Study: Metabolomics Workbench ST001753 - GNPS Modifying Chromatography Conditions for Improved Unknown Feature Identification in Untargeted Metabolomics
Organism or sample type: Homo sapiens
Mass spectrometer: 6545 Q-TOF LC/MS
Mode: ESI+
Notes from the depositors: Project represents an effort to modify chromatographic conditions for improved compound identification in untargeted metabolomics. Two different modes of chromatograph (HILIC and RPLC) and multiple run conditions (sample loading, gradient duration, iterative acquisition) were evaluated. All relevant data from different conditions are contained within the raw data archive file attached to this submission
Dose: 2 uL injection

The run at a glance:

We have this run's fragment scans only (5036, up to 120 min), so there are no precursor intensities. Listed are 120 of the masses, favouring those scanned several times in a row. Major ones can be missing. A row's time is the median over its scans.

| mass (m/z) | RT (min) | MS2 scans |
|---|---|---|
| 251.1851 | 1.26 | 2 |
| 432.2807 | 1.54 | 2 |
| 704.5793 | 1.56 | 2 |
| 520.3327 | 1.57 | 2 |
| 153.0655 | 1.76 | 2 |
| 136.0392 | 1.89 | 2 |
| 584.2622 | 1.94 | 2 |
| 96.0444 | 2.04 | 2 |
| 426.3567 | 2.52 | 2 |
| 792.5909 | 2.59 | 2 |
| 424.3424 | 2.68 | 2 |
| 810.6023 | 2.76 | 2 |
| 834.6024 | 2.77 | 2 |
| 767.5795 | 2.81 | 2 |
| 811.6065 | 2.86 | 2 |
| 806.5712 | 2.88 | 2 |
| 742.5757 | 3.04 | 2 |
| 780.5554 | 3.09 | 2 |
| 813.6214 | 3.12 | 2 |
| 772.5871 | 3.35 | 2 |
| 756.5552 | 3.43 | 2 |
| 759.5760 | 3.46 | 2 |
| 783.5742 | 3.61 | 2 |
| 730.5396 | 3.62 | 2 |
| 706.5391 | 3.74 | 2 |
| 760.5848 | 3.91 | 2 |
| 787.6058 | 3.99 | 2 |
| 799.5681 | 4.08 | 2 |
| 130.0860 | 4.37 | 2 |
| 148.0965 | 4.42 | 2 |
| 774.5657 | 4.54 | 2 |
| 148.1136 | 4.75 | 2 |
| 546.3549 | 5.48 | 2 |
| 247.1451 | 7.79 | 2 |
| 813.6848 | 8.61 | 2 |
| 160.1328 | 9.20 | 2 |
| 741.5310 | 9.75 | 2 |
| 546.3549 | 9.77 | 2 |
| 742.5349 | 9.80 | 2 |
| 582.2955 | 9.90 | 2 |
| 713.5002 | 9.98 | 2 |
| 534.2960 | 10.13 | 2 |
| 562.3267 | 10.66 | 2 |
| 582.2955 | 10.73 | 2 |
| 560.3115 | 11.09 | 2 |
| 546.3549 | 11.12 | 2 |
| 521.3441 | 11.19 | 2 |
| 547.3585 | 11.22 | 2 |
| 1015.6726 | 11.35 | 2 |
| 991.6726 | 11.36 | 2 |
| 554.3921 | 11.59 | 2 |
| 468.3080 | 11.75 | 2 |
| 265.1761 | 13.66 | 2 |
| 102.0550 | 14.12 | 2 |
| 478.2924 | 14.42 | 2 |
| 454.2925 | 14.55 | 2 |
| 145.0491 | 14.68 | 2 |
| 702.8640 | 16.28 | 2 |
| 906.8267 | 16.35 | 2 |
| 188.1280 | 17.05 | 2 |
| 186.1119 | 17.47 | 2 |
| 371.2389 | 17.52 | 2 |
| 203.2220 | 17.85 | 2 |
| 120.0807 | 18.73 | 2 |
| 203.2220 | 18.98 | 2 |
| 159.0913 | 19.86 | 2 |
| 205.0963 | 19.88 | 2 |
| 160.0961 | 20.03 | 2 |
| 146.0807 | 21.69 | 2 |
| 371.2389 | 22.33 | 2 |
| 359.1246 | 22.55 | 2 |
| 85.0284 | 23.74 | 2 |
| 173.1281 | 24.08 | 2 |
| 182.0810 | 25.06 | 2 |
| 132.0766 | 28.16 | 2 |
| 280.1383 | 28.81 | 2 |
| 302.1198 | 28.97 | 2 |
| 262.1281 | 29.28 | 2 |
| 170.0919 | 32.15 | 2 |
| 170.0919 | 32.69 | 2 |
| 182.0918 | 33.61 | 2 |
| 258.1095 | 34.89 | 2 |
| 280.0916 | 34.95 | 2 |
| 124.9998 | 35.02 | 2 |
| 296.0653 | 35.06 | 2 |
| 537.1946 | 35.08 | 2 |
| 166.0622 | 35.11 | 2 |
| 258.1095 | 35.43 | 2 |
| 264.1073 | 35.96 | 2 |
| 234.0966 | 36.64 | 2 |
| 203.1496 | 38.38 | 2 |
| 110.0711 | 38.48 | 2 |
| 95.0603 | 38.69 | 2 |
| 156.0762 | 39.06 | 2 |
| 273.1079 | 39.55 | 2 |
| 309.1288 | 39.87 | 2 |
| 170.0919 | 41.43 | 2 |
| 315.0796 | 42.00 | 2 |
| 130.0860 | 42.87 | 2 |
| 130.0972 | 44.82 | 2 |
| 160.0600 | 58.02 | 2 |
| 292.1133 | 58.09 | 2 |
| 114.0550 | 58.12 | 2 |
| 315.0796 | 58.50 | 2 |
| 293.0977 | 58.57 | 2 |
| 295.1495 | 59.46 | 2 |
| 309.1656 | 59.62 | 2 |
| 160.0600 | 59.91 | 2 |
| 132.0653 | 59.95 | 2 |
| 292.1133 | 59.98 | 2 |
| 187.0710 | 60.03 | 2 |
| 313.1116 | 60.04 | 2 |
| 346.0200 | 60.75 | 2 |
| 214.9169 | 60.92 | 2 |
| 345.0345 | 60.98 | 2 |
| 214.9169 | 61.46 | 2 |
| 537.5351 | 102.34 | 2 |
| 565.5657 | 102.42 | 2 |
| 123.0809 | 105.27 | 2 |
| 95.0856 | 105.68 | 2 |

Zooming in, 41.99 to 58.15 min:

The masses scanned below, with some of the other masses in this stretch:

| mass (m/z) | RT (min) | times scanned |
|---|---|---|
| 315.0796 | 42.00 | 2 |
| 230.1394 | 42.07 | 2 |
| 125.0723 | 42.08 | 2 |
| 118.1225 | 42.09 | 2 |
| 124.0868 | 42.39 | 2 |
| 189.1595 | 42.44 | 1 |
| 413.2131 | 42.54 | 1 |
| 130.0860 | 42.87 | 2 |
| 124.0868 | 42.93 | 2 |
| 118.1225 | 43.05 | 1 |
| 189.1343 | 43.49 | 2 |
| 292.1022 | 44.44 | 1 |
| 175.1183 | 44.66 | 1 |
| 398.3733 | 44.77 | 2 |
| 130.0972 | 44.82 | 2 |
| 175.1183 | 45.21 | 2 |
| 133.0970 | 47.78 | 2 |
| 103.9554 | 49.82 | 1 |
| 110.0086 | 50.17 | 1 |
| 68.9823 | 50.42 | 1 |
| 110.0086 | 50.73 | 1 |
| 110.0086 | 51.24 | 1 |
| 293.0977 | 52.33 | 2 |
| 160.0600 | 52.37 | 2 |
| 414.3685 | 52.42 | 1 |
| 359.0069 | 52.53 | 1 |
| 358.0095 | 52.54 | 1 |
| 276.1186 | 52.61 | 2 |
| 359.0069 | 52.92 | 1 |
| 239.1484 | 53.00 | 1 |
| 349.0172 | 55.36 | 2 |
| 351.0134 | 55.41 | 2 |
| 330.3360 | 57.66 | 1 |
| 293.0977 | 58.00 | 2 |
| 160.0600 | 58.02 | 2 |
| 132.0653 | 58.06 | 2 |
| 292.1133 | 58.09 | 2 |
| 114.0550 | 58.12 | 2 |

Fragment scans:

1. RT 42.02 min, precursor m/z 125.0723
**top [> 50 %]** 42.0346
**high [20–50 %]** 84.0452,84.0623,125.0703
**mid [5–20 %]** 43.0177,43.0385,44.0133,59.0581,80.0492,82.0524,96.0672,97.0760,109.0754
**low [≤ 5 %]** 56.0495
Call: Ion formula C6H9N2O+; adduct and structure open.
Peaks: 125.0703 precursor | 97.0760 C5H9N2+ | 84.0452 C4H6NO+ | 80.0492 C5H6N+ | 44.0133 CH2NO+ | 43.0177 C2H3O+ | 42.0346 C2H4N+

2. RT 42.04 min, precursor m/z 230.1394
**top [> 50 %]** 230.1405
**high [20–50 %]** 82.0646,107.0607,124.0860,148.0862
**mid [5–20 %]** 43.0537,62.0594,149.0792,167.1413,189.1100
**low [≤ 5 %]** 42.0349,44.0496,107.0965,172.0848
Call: Ion formula C12H16N5+; adduct and structure open. Class: Diazines.
Peaks: 230.1405 precursor | 148.0862 C8H10N3+ | 124.0860 C6H10N3+ | 107.0607 C6H7N2+ | 82.0646 C5H8N+ | 44.0496 C2H6N+ | 43.0537 C3H7+

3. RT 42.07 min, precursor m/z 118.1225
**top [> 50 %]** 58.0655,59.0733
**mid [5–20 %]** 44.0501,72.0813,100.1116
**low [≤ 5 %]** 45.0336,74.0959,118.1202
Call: Ion formula C6H16NO+; adduct and structure open. Class: Organonitrogen compounds.
Peaks: 100.1116 C6H14N+ | 72.0813 C4H10N+ | 58.0655 C3H8N+ | 44.0501 C2H6N+

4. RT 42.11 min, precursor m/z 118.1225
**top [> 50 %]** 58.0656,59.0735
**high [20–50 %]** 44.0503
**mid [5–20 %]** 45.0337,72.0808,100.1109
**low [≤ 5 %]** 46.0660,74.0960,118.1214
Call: Ion formula C6H16NO+; adduct and structure open. Class: Organonitrogen compounds.
Peaks: 118.1214 precursor | 100.1109 C6H14N+ | 72.0808 C4H10N+ | 58.0656 C3H8N+ | 45.0337 C2H5O+ | 44.0503 C2H6N+

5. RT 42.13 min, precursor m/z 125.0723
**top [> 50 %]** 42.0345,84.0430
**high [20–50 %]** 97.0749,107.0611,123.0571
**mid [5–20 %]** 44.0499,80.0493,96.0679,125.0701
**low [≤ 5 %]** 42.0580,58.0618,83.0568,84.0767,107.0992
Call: Ion formula C6H9N2O+; adduct and structure open.
Peaks: 125.0701 precursor | 107.0611 C6H7N2+ | 97.0749 C5H9N2+ | 80.0493 C5H6N+ | 44.0499 C2H6N+ | 42.0345 C2H4N+

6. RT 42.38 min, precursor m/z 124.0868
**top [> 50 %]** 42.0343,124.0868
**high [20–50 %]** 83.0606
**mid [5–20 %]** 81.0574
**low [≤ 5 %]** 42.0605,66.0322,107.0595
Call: Ion formula C6H10N3+; adduct and structure open.
Peaks: 124.0868 precursor | 107.0595 C6H7N2+ | 83.0606 C4H7N2+ | 42.0343 C2H4N+

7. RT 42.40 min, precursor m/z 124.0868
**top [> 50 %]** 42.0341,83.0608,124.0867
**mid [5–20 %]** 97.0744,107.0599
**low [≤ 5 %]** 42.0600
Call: Ion formula C6H10N3+; adduct and structure open.
Peaks: 124.0867 precursor | 107.0599 C6H7N2+ | 83.0608 C4H7N2+ | 42.0341 C2H4N+

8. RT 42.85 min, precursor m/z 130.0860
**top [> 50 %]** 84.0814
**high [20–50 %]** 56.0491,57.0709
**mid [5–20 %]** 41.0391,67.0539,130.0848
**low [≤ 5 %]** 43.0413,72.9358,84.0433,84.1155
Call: Likely formula C6H11NO2 ([M+H]+, ion C6H12NO2+). Class: Carboxylic acids and derivatives.
Peaks: 130.0848 precursor | 84.0814 C5H10N+ | 84.0433 C4H6NO+ | 67.0539 C5H7+ | 56.0491 C3H6N+ | 41.0391 C3H5+

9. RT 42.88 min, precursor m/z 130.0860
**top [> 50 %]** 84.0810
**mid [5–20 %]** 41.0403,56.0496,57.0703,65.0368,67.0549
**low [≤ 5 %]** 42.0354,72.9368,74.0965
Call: Likely formula C6H11NO2 ([M+H]+, ion C6H12NO2+). Class: Carboxylic acids and derivatives.
Peaks: 84.0810 C5H10N+ | 67.0549 C5H7+ | 57.0703 C4H9+ | 56.0496 C3H6N+
Candidates for C6H11NO2 [M+H]+, with the chance of each: Pipecolic acid, O=C(O)C1CCCCN1 (0.22) | 2-iminohexanoic acid, CCCCC(=N)C(=O)O (0.04) | 2-imino-3-methylpentanoic acid, CCC(C)C(=N)C(=O)O (0.04) | something else (0.70)

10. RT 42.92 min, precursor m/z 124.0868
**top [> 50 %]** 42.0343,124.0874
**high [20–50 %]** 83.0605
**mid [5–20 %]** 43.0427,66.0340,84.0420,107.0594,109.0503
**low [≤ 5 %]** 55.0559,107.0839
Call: Ion formula C6H10N3+; adduct and structure open.
Peaks: 124.0874 precursor | 107.0594 C6H7N2+ | 83.0605 C4H7N2+ | 66.0340 C4H4N+ | 42.0343 C2H4N+

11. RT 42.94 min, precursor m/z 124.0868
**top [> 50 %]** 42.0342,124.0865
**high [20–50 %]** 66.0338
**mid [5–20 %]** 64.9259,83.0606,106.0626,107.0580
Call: Ion formula C6H10N3+; adduct and structure open.
Peaks: 124.0865 precursor | 83.0606 C4H7N2+ | 66.0338 C4H4N+ | 42.0342 C2H4N+

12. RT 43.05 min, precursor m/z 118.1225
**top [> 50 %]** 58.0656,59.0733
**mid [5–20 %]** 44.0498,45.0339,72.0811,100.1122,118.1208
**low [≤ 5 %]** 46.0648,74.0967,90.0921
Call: Ion formula C6H16NO+; adduct and structure open. Class: Organonitrogen compounds.
Peaks: 100.1122 C6H14N+ | 74.0967 C4H12N+ | 72.0811 C4H10N+ | 58.0656 C3H8N+ | 45.0339 C2H5O+ | 44.0498 C2H6N+

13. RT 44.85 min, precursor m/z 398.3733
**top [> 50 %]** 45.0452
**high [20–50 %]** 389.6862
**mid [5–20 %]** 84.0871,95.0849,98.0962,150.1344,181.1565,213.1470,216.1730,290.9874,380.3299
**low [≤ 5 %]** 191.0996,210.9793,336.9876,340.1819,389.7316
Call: Low-mass fragments fit 98.0962 C6H12N+, 95.0849 C7H11+. Formula candidates: C23H48N3O2+, score 0.28.

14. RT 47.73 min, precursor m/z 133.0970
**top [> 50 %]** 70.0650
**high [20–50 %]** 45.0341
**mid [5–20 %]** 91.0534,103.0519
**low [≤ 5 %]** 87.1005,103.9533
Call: Likely formula C5H12N2O2 ([M+H]+, ion C5H13N2O2+). Class: Carboxylic acids and derivatives.
Peaks: 70.0650 C4H8N+ | 45.0341 C2H5O+
Candidates for C5H12N2O2 [M+H]+, with the chance of each: Ornithine, NCCCC(N)C(=O)O (0.16) | 2-(2-aminoethylamino)propanoic acid, CC(NCCN)C(=O)O (0.14) | 2-(1-aminoethylamino)propanoic acid, CC(N)NC(C)C(=O)O (0.09) | something else (0.61)

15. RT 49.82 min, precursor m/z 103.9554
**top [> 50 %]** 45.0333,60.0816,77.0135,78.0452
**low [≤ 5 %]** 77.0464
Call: Unknown.

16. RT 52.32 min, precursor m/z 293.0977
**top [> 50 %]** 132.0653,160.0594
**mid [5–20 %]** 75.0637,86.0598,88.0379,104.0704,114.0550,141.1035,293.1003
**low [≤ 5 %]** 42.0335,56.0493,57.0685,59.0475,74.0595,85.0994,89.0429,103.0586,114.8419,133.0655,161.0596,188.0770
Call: [M+H]+ of EDTA (C10H16N2O8); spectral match. O=C(O)CN(CCN(CC(=O)O)CC(=O)O)CC(=O)O. Class: Organic acids and derivatives > Carboxylic acids and derivatives.
Peaks: 293.1003 precursor | 160.0594 C6H10NO4+ (piece *CCN(CC(=O)O)CC(=O)O) | 132.0653 C5H10NO3+ | 114.0550 C5H8NO2+ | 104.0704 C4H10NO2+ | 86.0598 C4H8NO+ | 74.0595 C3H8NO+ | 56.0493 C3H6N+

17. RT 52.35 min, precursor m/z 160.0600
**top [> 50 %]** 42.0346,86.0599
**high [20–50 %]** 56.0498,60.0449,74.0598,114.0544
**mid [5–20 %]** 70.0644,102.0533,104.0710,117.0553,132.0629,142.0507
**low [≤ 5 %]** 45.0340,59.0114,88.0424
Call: Ion formula C6H10NO4+; adduct and structure open. Class: Carboxylic acids and derivatives.
Peaks: 117.0553 C5H9O3+ | 114.0544 C5H8NO2+ | 104.0710 C4H10NO2+ | 86.0599 C4H8NO+ | 74.0598 C3H8NO+ | 70.0644 C4H8N+ | 60.0449 C2H6NO+ | 56.0498 C3H6N+ | 45.0340 C2H5O+ | 42.0346 C2H4N+

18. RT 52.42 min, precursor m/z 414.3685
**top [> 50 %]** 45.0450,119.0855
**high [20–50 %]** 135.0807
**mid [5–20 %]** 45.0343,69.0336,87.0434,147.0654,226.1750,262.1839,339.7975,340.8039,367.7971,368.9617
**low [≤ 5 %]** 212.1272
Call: Formula candidates: C23H48N3O3+, score 0.68. If right, neutral C23H47N3O3, [M+H]+. Assuming C23H48N3O3+: fragments: 212.1272 C11H18NO3+, 135.0807 C9H11O+, 119.0855 C9H11+, 87.0434 C4H7O2+, 69.0336 C4H5O+, 45.0343 C2H5O+.

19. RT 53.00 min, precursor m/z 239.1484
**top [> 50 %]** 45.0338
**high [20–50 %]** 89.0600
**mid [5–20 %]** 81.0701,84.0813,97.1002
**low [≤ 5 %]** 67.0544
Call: Best formula C10H22O6 as [M+H]+; not identified further.
Peaks: 97.1002 C7H13+ | 89.0600 C4H9O2+ | 81.0701 C6H9+ | 45.0338 C2H5O+

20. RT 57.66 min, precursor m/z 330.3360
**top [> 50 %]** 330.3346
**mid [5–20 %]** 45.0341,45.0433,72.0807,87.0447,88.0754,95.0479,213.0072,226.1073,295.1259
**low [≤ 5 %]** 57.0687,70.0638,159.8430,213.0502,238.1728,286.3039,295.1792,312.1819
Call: Best ion formula, uncertain: C20H44NO2+.

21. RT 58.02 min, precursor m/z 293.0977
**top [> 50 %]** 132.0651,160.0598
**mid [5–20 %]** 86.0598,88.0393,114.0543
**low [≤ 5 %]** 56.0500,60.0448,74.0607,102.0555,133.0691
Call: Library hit: EDTA; C10H16N2O8; [M+H]+; O=C(O)CN(CCN(CC(=O)O)CC(=O)O)CC(=O)O. Class: Organic acids and derivatives > Carboxylic acids and derivatives.
Peaks: 160.0598 C6H10NO4+ (piece *CCN(CC(=O)O)CC(=O)O) | 132.0651 C5H10NO3+ | 114.0543 C5H8NO2+ | 102.0555 C4H8NO2+ | 88.0393 C3H6NO2+ | 86.0598 C4H8NO+ | 74.0607 C3H8NO+ | 60.0448 C2H6NO+ | 56.0500 C3H6N+

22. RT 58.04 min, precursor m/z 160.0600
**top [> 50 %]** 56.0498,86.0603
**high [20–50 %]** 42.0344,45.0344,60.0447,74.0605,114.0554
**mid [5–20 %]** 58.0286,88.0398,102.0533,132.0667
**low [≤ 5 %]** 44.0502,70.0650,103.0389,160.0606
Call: Ion formula C6H10NO4+; adduct and structure open. Class: Carboxylic acids and derivatives.
Peaks: 160.0606 precursor | 114.0554 C5H8NO2+ | 88.0398 C3H6NO2+ | 86.0603 C4H8NO+ | 74.0605 C3H8NO+ | 70.0650 C4H8N+ | 60.0447 C2H6NO+ | 58.0286 C2H4NO+ | 56.0498 C3H6N+ | 44.0502 C2H6N+ | 42.0344 C2H4N+

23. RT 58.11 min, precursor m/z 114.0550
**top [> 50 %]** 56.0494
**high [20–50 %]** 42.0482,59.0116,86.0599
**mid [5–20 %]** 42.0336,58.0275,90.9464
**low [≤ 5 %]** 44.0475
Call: Ion formula C5H8NO2+; adduct and structure open. Another ion of the same compound would help confirm this.
Peaks: 86.0599 C4H8NO+ | 56.0494 C3H6N+ | 42.0336 C2H4N+

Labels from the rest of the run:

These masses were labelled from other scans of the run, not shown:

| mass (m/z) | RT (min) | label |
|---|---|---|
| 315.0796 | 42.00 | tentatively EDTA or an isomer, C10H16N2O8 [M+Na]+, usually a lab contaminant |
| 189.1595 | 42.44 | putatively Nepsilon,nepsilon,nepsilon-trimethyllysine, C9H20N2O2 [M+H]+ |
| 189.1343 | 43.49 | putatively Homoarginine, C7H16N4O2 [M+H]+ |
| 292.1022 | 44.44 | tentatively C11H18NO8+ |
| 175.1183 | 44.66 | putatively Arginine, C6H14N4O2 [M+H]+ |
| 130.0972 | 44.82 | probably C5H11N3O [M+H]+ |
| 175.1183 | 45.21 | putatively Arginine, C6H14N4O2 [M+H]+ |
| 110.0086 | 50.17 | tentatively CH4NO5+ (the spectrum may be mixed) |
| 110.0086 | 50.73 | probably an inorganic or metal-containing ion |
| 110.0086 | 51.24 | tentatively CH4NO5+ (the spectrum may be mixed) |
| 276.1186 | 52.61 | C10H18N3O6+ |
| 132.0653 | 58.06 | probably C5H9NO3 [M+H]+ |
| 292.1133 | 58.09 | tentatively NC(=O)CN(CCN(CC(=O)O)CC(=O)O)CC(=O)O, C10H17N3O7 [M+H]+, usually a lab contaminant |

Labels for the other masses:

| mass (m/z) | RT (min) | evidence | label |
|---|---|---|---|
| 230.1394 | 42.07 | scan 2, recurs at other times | C12H16N5+ (perhaps background, or a peak's tail) |
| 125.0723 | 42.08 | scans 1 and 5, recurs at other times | C6H9N2O+ (perhaps background, or a peak's tail) |
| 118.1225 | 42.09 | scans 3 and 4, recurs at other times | C6H16NO+ (perhaps background, or a peak's tail) |
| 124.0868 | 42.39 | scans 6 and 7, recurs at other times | C6H10N3+ (perhaps background, or a peak's tail) |
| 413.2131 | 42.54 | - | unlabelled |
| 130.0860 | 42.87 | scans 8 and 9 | probably C6H11NO2 [M+H]+ |
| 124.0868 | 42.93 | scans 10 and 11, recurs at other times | C6H10N3+ (perhaps background, or a peak's tail) |
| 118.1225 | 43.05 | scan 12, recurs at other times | C6H16NO+ (perhaps background, or a peak's tail) |
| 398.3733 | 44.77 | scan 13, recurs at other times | unlabelled (perhaps background, or a peak's tail) |
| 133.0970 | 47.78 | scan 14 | probably C5H12N2O2 [M+H]+ |
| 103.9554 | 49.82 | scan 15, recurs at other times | unlabelled (perhaps background, or a peak's tail) |
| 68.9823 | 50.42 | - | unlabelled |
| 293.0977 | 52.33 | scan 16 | putatively EDTA, C10H16N2O8 [M+H]+, usually a lab contaminant |
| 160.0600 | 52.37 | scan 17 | C6H10NO4+ |
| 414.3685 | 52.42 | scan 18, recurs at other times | unlabelled (perhaps background, or a peak's tail) |
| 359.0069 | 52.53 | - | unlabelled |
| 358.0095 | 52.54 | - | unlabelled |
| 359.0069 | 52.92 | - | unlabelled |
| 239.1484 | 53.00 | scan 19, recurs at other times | probably C10H22O6 [M+H]+ (perhaps background, or a peak's tail) |
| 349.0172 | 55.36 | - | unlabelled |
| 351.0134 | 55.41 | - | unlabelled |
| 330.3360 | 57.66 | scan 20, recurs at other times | tentatively C20H44NO2+ (perhaps background, or a peak's tail) |
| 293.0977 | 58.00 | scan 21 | putatively EDTA, C10H16N2O8 [M+H]+, usually a lab contaminant |
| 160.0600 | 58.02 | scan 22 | C6H10NO4+ |
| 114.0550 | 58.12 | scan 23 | probably C5H8NO2+ |